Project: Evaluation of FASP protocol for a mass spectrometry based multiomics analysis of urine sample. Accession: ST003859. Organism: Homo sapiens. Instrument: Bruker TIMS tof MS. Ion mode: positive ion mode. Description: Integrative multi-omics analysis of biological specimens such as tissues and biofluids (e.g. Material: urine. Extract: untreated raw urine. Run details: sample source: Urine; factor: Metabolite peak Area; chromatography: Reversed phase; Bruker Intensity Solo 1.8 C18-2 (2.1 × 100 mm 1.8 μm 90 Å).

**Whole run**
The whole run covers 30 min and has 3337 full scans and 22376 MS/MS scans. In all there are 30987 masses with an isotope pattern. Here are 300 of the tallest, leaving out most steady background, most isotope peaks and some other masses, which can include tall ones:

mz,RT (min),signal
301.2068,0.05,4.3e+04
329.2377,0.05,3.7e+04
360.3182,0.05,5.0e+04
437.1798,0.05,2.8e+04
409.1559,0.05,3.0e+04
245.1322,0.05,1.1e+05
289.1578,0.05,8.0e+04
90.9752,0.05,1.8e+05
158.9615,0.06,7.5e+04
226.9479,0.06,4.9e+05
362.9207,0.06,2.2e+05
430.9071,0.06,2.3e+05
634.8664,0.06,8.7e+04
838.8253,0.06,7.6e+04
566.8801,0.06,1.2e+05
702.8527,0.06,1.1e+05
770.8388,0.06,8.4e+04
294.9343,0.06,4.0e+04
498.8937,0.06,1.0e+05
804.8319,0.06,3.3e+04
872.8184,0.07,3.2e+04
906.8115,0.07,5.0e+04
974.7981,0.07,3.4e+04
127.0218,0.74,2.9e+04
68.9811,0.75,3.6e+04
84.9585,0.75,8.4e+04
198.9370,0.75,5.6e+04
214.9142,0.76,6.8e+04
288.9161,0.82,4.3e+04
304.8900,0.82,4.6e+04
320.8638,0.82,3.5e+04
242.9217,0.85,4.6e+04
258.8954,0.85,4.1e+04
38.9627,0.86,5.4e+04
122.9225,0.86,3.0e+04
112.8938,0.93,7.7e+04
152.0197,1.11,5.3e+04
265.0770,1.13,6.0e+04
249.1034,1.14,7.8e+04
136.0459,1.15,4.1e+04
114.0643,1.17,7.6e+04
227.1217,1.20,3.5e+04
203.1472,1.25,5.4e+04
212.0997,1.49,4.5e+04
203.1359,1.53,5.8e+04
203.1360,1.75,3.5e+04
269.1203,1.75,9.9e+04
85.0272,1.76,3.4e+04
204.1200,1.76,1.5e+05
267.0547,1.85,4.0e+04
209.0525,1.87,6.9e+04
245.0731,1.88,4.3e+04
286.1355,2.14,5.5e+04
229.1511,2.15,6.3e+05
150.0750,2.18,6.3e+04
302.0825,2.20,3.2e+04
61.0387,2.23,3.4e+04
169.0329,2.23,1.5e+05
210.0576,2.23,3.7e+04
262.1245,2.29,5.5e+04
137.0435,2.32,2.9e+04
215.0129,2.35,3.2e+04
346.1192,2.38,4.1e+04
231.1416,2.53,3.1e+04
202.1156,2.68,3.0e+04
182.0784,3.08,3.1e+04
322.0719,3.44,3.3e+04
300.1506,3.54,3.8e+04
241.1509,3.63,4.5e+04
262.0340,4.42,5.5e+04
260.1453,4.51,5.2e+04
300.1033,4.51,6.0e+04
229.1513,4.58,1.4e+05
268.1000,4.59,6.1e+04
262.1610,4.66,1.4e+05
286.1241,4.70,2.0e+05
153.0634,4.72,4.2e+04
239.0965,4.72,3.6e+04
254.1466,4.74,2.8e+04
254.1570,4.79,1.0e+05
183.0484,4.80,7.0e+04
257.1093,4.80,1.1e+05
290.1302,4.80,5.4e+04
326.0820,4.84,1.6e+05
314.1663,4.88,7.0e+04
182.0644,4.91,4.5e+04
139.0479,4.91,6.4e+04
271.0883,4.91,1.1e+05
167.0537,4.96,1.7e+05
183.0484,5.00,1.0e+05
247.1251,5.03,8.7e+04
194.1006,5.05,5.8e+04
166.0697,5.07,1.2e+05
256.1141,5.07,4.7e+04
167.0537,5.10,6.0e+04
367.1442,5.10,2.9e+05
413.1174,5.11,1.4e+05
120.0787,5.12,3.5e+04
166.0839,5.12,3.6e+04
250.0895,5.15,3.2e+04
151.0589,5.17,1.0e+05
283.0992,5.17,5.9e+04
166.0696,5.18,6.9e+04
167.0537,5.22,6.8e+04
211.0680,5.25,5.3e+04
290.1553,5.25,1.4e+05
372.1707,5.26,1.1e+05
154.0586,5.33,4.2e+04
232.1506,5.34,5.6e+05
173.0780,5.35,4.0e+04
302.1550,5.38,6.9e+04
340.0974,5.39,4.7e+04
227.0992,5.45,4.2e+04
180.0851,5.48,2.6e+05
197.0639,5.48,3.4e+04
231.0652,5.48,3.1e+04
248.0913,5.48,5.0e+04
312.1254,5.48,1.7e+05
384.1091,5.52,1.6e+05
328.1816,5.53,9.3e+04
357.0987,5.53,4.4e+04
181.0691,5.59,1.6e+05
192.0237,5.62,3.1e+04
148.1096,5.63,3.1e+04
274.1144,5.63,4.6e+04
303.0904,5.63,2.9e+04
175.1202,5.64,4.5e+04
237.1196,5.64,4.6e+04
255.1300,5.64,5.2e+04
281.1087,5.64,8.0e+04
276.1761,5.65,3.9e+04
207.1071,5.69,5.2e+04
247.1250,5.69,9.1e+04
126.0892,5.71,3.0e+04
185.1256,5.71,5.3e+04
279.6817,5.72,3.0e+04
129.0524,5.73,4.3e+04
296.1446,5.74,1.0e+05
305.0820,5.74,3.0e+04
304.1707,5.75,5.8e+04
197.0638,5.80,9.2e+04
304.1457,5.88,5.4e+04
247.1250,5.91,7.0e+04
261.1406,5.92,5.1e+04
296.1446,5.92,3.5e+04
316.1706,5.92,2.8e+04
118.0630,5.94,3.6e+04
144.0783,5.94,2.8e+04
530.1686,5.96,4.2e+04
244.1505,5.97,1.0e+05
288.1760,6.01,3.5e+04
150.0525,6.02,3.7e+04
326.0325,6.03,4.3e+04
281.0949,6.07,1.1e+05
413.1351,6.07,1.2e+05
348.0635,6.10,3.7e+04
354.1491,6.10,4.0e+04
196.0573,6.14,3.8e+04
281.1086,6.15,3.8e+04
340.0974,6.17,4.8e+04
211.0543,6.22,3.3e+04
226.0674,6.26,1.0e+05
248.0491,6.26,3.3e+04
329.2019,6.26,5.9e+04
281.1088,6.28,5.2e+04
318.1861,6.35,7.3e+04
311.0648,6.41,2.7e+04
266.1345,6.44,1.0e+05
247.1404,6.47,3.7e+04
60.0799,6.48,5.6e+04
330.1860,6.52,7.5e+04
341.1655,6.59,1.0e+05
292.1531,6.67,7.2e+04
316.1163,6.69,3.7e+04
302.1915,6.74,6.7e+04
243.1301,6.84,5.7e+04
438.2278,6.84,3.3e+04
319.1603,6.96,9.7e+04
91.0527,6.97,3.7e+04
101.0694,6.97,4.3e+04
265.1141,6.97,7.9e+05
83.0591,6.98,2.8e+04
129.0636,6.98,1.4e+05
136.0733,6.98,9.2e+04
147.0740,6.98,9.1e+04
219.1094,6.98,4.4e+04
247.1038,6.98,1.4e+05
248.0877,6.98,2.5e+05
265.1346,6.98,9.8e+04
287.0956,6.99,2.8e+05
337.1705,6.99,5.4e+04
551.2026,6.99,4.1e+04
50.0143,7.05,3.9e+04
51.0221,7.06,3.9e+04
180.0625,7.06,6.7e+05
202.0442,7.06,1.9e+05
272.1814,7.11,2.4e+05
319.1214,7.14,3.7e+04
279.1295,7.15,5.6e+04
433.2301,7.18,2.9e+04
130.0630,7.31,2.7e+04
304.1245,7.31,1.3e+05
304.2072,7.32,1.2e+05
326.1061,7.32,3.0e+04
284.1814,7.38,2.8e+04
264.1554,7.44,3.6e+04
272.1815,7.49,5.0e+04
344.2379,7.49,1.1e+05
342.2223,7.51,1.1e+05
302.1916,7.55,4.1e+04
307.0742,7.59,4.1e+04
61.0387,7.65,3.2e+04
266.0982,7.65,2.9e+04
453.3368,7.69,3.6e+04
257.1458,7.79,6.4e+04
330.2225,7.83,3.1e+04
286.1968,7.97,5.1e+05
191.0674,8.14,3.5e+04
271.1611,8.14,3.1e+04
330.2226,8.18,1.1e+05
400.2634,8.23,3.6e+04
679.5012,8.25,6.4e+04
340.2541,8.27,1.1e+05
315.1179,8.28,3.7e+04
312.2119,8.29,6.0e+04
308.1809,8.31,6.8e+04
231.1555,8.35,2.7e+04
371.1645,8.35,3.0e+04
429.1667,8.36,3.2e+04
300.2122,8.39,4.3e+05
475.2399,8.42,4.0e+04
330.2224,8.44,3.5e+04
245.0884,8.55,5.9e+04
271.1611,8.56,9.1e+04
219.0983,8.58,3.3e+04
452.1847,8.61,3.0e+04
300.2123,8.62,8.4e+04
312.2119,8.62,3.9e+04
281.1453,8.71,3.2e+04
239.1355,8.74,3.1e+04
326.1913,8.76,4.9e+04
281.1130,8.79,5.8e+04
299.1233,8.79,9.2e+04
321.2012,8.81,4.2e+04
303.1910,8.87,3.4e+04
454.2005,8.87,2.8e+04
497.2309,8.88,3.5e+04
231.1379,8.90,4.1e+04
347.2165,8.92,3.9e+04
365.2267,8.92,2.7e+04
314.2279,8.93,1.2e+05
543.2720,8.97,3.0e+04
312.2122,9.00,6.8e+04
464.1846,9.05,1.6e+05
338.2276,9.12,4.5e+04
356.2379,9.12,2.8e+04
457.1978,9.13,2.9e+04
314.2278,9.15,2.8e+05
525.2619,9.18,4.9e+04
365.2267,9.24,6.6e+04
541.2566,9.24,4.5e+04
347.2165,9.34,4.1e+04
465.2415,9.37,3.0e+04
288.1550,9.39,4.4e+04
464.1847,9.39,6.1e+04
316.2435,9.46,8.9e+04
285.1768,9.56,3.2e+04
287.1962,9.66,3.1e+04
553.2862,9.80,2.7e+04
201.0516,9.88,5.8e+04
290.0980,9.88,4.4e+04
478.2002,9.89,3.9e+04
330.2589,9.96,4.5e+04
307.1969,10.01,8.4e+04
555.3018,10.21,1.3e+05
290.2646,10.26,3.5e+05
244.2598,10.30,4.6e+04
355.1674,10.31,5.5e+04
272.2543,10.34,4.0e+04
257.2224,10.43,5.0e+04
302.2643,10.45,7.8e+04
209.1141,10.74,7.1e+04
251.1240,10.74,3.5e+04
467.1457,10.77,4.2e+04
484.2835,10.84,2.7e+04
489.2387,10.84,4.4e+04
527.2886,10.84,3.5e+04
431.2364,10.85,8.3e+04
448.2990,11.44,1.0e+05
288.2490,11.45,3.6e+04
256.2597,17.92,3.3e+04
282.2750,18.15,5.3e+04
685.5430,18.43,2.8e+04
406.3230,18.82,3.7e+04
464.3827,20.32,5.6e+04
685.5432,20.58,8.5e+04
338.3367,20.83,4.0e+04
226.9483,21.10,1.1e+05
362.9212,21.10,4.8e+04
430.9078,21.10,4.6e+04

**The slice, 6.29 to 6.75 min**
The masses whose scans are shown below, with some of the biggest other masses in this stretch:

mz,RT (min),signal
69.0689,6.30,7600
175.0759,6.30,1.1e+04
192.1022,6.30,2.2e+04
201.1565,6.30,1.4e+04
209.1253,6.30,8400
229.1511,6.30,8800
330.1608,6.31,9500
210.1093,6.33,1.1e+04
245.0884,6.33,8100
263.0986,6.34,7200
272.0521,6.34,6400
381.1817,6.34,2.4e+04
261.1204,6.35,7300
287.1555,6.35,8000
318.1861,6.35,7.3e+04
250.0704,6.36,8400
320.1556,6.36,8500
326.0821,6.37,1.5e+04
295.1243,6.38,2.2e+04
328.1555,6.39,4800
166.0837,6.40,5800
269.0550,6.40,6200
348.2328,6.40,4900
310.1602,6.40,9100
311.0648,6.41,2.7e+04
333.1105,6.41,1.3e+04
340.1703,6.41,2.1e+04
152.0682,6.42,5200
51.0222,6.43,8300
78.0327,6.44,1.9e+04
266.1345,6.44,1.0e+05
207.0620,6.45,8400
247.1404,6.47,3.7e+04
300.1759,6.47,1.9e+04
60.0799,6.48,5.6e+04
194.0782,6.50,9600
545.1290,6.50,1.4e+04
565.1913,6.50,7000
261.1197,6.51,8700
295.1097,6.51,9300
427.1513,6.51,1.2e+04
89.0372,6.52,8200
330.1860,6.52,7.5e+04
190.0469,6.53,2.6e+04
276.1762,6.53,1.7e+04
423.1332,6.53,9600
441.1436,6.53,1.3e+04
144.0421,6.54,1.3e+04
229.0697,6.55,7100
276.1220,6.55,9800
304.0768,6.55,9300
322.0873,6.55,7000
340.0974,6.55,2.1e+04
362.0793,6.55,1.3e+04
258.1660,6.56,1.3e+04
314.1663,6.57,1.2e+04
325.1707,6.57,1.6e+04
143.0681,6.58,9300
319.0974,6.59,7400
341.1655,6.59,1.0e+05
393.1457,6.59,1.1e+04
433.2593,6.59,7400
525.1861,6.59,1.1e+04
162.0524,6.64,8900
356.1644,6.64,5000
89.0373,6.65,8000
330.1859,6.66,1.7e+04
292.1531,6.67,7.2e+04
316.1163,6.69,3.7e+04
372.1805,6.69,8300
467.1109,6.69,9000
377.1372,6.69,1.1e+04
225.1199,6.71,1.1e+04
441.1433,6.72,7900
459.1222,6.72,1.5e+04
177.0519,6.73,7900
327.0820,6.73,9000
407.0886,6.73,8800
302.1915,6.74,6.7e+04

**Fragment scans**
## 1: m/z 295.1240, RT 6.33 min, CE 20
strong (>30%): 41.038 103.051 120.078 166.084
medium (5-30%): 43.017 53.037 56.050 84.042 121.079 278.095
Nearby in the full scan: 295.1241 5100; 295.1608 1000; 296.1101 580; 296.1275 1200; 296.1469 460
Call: [M+H]+ of C14H18N2O5; best candidate, uncertain: Glutamylphenylalanine, NC(CCC(=O)NC(Cc1ccccc1)C(=O)O)C(=O)O. Class: Carboxylic acids and derivatives. This scan alone may not settle the call.
Possible structures for C14H18N2O5 [M+H]+ (probability):
  Glutamylphenylalanine, NC(CCC(=O)NC(Cc1ccccc1)C(=O)O)C(=O)O, p=0.54
  other, p=0.46

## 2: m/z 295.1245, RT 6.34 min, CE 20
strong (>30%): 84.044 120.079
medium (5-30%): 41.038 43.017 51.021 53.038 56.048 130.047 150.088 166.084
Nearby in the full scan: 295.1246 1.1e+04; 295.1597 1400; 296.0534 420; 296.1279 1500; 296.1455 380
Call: [M+H]+ of C14H18N2O5; best candidate, uncertain: Glutamylphenylalanine, NC(CCC(=O)NC(Cc1ccccc1)C(=O)O)C(=O)O. Class: Carboxylic acids and derivatives.
Possible structures for C14H18N2O5 [M+H]+ (probability):
  Glutamylphenylalanine, NC(CCC(=O)NC(Cc1ccccc1)C(=O)O)C(=O)O, p=0.61
  other, p=0.39

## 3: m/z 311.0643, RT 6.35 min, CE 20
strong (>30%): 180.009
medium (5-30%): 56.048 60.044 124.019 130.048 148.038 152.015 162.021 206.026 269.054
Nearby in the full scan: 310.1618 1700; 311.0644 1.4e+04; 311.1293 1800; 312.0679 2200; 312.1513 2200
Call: Fragments: 206.026 C10H8NO2S+, 162.021 C5H8NO3S+, 152.015 C7H6NOS+, 130.048 C5H8NO3+. C13H15N2O5S+; most likely C13H14N2O5S as [M+H]+. No structure assigned. Class: Carboxylic acids and derivatives.

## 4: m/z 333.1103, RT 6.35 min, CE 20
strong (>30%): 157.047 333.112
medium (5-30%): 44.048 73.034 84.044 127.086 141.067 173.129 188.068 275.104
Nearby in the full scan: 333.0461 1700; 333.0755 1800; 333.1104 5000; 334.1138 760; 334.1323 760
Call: Low-mass fragments fit 44.048 C2H6N+.

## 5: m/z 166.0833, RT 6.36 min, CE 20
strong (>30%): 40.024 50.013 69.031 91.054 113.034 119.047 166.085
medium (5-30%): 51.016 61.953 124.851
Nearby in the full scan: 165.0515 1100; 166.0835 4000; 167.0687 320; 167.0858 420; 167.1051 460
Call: Comes out with scan 1, whose fragments include this mass, so it may be a piece broken off in the ion source. Going by this scan only: Ion formula probably C9H12NO2+. This scan alone may not settle the call. Much of the strong signal is not assigned to this ion.

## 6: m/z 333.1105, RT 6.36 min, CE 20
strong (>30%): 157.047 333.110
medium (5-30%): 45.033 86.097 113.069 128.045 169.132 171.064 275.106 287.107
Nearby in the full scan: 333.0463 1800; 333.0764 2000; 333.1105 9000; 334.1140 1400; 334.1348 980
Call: Candidate ion formulas, none certain: C13H21N2O6S+, score 0.35. Precursor loses CH2O2 to 287.107. Low-mass fragments fit 86.097 C5H12N+, 45.033 C2H5O+.

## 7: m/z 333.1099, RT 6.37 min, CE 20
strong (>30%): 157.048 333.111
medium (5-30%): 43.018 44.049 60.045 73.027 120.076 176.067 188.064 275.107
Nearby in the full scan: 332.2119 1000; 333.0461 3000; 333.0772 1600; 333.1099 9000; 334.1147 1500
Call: Low-mass fragments fit 73.027 C3H5O2+, 60.045 C2H6NO+, 44.049 C2H6N+, 43.018 C2H3O+.

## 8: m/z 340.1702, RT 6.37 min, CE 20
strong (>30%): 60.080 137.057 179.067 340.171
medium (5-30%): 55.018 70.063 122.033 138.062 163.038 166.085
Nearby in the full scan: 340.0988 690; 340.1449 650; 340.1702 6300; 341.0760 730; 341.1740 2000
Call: Ion formula probably C17H26NO6+. This scan alone may not settle the call.

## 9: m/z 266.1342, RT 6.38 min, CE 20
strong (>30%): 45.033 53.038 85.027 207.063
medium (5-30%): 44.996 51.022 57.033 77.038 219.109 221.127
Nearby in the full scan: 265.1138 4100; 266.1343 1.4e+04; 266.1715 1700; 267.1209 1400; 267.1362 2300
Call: The ion is C14H20NO4+. This scan alone may not settle the call.

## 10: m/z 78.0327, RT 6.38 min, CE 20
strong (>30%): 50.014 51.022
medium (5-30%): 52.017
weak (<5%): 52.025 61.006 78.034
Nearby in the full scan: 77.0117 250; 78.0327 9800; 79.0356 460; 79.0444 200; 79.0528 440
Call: Ion formula probably C5H4N+.

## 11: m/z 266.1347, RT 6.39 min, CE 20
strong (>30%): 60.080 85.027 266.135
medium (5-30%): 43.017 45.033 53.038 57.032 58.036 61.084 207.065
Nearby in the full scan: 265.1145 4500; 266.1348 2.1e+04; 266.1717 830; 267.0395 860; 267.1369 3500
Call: Fragments: 85.027 C4H5O2+, 60.080 C3H10N+, 57.032 C3H5O+. The ion is C14H20NO4+.

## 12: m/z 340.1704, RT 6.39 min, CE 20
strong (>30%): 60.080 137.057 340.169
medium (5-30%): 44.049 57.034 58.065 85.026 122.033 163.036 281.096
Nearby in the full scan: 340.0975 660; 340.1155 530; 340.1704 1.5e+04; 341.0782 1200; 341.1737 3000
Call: Precursor loses C3H9N to 281.096. Low-mass fragments fit 60.080 C3H10N+, 58.065 C3H8N+, 57.034 C3H5O+, 44.049 C2H6N+.

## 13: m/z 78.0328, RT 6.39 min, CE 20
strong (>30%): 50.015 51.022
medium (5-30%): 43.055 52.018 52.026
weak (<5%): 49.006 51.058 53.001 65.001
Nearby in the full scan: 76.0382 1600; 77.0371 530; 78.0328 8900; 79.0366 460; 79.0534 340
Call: Ion formula probably C5H4N+.

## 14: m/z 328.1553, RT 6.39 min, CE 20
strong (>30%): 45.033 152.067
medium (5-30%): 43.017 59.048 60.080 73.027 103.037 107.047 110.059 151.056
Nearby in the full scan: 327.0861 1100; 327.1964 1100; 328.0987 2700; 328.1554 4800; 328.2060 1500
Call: Low-mass fragments fit 103.037 C4H7O3+, 60.080 C3H10N+, 59.048 C3H7O+, 45.033 C2H5O+, 43.017 C2H3O+. The spectrum may be mixed.

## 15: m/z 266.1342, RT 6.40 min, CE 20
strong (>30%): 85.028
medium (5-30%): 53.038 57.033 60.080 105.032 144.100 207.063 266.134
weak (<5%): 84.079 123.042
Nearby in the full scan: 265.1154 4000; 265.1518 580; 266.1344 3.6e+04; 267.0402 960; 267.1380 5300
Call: The ion is C14H20NO4+.

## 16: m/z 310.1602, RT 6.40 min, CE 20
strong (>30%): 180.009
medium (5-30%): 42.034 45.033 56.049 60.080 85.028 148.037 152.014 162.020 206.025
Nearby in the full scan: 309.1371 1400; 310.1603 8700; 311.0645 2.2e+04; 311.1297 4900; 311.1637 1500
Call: Low-mass fragments fit 60.080 C3H10N+, 56.049 C3H6N+, 45.033 C2H5O+, 42.034 C2H4N+.

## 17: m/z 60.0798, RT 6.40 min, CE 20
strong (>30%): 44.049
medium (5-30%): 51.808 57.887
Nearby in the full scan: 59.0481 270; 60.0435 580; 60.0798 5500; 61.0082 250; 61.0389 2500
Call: The ion is C3H10N+. This scan alone may not settle the call.
Possible structures for C3H9N [M+H]+ (probability):
  Trimethylamine, CN(C)C, p=0.14
  Isopropylamine, CC(C)N, p=0.13
  Ethylmethylamine, CCNC, p=0.07
  Propylamine, CCCN, p=0.04
  other, p=0.62

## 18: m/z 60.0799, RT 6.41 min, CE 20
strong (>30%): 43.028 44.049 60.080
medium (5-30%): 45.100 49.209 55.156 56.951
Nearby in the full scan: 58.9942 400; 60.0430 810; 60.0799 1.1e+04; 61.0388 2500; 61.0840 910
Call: Ion formula probably C3H10N+.

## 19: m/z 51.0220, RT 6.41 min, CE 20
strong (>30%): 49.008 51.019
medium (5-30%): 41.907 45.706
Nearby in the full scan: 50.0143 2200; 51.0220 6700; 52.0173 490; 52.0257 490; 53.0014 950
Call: Comes out with scan 9, which has this ion among its fragments, so it may be a piece broken off in the ion source. From this scan alone: The ion is C4H3+. May be an in-source fragment.

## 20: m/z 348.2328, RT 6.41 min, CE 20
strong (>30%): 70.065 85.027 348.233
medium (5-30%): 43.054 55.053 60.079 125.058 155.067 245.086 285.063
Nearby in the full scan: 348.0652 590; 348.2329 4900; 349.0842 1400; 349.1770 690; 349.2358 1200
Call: Low-mass fragments fit 70.065 C4H8N+, 60.079 C3H10N+, 55.053 C4H7+, 43.054 C3H7+.

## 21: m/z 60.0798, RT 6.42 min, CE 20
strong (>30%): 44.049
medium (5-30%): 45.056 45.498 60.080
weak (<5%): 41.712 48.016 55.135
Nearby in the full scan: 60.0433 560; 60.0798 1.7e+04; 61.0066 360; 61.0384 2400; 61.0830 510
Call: The ion is C3H10N+.
Possible structures for C3H9N [M+H]+ (probability):
  Trimethylamine, CN(C)C, p=0.09
  Isopropylamine, CC(C)N, p=0.09
  Ethylmethylamine, CCNC, p=0.08
  Propylamine, CCCN, p=0.05
  other, p=0.69

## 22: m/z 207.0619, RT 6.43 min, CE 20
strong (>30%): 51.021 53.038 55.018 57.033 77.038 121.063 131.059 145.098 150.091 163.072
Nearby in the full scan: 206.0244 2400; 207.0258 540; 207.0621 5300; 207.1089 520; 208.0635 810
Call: Appears at about the same time as scan 9, which has this ion among its fragments, so it may be a piece formed before the scan. Going by this scan only: Ion formula probably C11H11O4+. This scan alone may not settle the call. Much of the strong signal is not assigned to this ion.

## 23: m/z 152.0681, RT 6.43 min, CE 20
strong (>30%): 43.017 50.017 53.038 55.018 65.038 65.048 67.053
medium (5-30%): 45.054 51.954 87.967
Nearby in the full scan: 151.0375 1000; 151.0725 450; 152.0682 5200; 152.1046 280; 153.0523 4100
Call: Ion formula probably C8H10NO2+.

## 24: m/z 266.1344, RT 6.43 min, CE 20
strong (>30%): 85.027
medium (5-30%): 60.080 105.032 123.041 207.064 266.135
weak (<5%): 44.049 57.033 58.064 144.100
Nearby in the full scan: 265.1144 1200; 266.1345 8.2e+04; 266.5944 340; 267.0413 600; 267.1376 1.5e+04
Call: Assigned product ions: 207.064 C11H11O4+, 144.100 C7H14NO2+, 105.032 C7H5O+, 85.027 C4H5O2+, 60.080 C3H10N+, 57.033 C3H5O+. The ion is C14H20NO4+.

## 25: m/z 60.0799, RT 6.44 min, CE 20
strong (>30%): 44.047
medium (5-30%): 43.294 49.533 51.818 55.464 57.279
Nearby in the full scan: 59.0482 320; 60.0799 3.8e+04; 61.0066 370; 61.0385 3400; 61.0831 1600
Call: The ion is C3H10N+. This scan alone may not settle the call.
Possible structures for C3H9N [M+H]+ (probability):
  Trimethylamine, CN(C)C, p=0.14
  Isopropylamine, CC(C)N, p=0.13
  Ethylmethylamine, CCNC, p=0.07
  Propylamine, CCCN, p=0.04
  other, p=0.62

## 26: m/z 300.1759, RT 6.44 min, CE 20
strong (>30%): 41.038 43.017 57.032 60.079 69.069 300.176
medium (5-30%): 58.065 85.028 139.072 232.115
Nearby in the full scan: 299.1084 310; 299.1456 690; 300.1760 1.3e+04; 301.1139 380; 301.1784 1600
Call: The ion is C15H26NO5+. This scan alone may not settle the call.

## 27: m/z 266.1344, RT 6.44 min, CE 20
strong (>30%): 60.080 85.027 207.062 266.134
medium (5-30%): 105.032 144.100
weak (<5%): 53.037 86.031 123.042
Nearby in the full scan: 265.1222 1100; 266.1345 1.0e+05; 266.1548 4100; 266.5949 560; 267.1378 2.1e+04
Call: The ion is C14H20NO4+.

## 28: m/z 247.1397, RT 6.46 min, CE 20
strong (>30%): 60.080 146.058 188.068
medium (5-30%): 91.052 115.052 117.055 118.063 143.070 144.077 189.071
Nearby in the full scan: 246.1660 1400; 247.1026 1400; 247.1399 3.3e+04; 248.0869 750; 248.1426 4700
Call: Best structure, with high confidence: Hypaphorine, C[N+](C)(C)C(Cc1c[nH]c2ccccc12)C(=O)O (C14H19N2O2, [M]+). Class: Carboxylic acids and derivatives.
Possible structures for C14H19N2O2 [M]+ (probability):
  Hypaphorine, C[N+](C)(C)C(Cc1c[nH]c2ccccc12)C(=O)O, p=0.90
  other, p=0.10

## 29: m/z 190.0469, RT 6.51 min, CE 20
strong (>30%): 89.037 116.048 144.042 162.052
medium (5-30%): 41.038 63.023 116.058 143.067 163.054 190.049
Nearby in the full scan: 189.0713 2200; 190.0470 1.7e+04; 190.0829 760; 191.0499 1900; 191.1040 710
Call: The ion is C10H8NO3+.

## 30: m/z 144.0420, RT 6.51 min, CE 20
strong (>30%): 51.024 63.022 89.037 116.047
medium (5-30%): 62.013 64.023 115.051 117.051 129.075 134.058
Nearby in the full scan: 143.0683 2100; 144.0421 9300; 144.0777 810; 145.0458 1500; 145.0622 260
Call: Elutes with scan 29, whose fragments include this mass, so it may be a piece formed before the scan. From this scan alone: The ion is C9H6NO+.

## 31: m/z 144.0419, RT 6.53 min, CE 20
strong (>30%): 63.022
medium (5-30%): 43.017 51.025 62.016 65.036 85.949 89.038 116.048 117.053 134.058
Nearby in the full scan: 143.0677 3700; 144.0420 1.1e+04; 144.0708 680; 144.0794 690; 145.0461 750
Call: Appears at about the same time as scan 29, which has this ion among its fragments, so it may be a piece formed before the scan. From this scan alone: The ion is C9H6NO+.

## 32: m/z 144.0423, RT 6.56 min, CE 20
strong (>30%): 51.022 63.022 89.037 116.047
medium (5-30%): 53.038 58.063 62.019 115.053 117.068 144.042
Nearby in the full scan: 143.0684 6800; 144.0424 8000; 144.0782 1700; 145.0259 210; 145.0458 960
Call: Elutes with scan 29, whose fragments include this mass, so it may be a piece broken off in the ion source. Without that clue: The ion is C9H6NO+.

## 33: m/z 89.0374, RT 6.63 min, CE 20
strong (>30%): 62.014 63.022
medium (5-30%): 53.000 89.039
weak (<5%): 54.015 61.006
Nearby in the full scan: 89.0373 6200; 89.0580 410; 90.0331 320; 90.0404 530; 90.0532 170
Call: Ion formula probably C7H5+.

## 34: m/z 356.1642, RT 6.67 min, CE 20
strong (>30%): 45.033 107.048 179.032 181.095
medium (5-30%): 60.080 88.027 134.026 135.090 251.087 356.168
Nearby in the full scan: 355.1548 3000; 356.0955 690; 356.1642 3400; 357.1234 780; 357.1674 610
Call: Low-mass fragments fit 60.080 C3H10N+, 45.033 C2H5O+.

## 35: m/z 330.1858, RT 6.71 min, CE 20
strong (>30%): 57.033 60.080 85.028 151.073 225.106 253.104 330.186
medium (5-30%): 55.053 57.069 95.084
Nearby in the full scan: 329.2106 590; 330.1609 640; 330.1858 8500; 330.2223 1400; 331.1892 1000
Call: Ion formula probably C16H28NO6+. This scan alone may not settle the call.

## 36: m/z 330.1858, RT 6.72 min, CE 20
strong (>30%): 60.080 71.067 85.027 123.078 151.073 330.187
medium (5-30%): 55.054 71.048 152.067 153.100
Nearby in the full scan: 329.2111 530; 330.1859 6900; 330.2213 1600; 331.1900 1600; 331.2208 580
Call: Ion formula probably C16H28NO6+. This scan alone may not settle the call.

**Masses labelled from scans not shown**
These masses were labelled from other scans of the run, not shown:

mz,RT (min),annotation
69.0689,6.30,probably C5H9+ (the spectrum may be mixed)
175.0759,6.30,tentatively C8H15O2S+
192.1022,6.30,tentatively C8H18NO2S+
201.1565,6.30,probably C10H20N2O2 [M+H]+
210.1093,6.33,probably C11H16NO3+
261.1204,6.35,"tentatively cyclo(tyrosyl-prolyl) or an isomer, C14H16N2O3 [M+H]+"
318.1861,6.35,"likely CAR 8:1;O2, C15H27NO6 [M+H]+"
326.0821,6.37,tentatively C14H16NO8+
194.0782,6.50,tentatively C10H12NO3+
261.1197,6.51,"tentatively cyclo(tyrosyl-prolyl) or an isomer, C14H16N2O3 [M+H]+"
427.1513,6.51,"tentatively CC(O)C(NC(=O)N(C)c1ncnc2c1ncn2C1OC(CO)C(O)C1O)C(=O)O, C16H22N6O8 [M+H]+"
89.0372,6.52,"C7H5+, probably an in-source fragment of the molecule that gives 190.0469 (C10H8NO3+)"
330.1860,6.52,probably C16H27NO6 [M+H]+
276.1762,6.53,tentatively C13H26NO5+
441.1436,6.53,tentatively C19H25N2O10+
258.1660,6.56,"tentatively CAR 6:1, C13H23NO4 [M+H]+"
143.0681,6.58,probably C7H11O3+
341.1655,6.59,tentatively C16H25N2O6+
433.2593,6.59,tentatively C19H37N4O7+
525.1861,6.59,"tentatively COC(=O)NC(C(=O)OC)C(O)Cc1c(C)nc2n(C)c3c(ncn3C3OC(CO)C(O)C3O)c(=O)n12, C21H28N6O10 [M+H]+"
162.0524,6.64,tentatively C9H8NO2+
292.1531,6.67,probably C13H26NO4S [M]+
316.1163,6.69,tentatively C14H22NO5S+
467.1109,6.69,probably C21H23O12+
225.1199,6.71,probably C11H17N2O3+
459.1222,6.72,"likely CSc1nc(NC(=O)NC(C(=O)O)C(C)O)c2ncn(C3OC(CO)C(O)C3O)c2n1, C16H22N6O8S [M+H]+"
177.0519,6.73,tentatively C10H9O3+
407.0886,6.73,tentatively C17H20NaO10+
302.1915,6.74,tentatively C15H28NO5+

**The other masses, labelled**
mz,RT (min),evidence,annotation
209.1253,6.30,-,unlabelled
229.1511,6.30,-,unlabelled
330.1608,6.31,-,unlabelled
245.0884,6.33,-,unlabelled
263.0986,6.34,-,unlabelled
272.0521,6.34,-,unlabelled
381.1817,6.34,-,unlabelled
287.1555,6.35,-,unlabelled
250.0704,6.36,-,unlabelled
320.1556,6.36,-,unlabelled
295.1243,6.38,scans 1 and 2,"tentatively Glutamylphenylalanine, C14H18N2O5 [M+H]+"
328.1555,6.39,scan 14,unlabelled
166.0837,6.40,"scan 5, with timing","C9H12NO2+, probably an in-source fragment of the molecule that gives 295.1243 (tentatively Glutamylphenylalanine)"
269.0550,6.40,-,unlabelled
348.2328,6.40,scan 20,unlabelled
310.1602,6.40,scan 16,unlabelled
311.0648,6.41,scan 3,probably C13H14N2O5S [M+H]+
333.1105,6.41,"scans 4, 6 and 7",unlabelled
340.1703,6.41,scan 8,tentatively C17H26NO6+
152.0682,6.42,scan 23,tentatively C8H10NO2+
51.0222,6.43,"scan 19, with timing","C4H3+, probably an in-source fragment of the molecule that gives 78.0327 (tentatively C5H4N+)"
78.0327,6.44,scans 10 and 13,tentatively C5H4N+
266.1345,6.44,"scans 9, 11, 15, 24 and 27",probably C14H20NO4+
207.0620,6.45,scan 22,tentatively C11H11O4+ (the spectrum may be mixed)
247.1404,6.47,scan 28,"Hypaphorine, C14H19N2O2 [M]+"
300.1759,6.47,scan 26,probably C15H26NO5+
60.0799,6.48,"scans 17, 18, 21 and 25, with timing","C3H10N+, probably an in-source fragment of the molecule that gives 247.1404 (Hypaphorine)"
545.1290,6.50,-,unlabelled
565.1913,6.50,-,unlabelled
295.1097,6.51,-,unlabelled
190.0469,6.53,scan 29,C10H8NO3+
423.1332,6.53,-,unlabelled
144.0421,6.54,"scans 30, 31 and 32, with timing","C9H6NO+, probably an in-source fragment of the molecule that gives 190.0469 (C10H8NO3+)"
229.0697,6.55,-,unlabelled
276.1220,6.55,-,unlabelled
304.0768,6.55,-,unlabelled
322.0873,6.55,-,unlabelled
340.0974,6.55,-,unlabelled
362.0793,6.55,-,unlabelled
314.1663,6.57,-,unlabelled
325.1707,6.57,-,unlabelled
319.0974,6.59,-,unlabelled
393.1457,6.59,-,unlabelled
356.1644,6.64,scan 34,unlabelled
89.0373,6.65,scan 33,tentatively C7H5+
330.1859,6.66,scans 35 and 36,tentatively C16H28NO6+
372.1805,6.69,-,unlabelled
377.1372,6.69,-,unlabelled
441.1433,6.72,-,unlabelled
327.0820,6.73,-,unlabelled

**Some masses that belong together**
- At 6.38 min, 2 masses probably come from one molecule, tentatively Glutamylphenylalanine (C14H18N2O5): 295.1243 [M+H]+ and 166.0837 fragment.
- At 6.47 min, 2 masses probably come from one molecule, Hypaphorine (C14H19N2O2): 247.1404 [M]+ and 60.0799 fragment.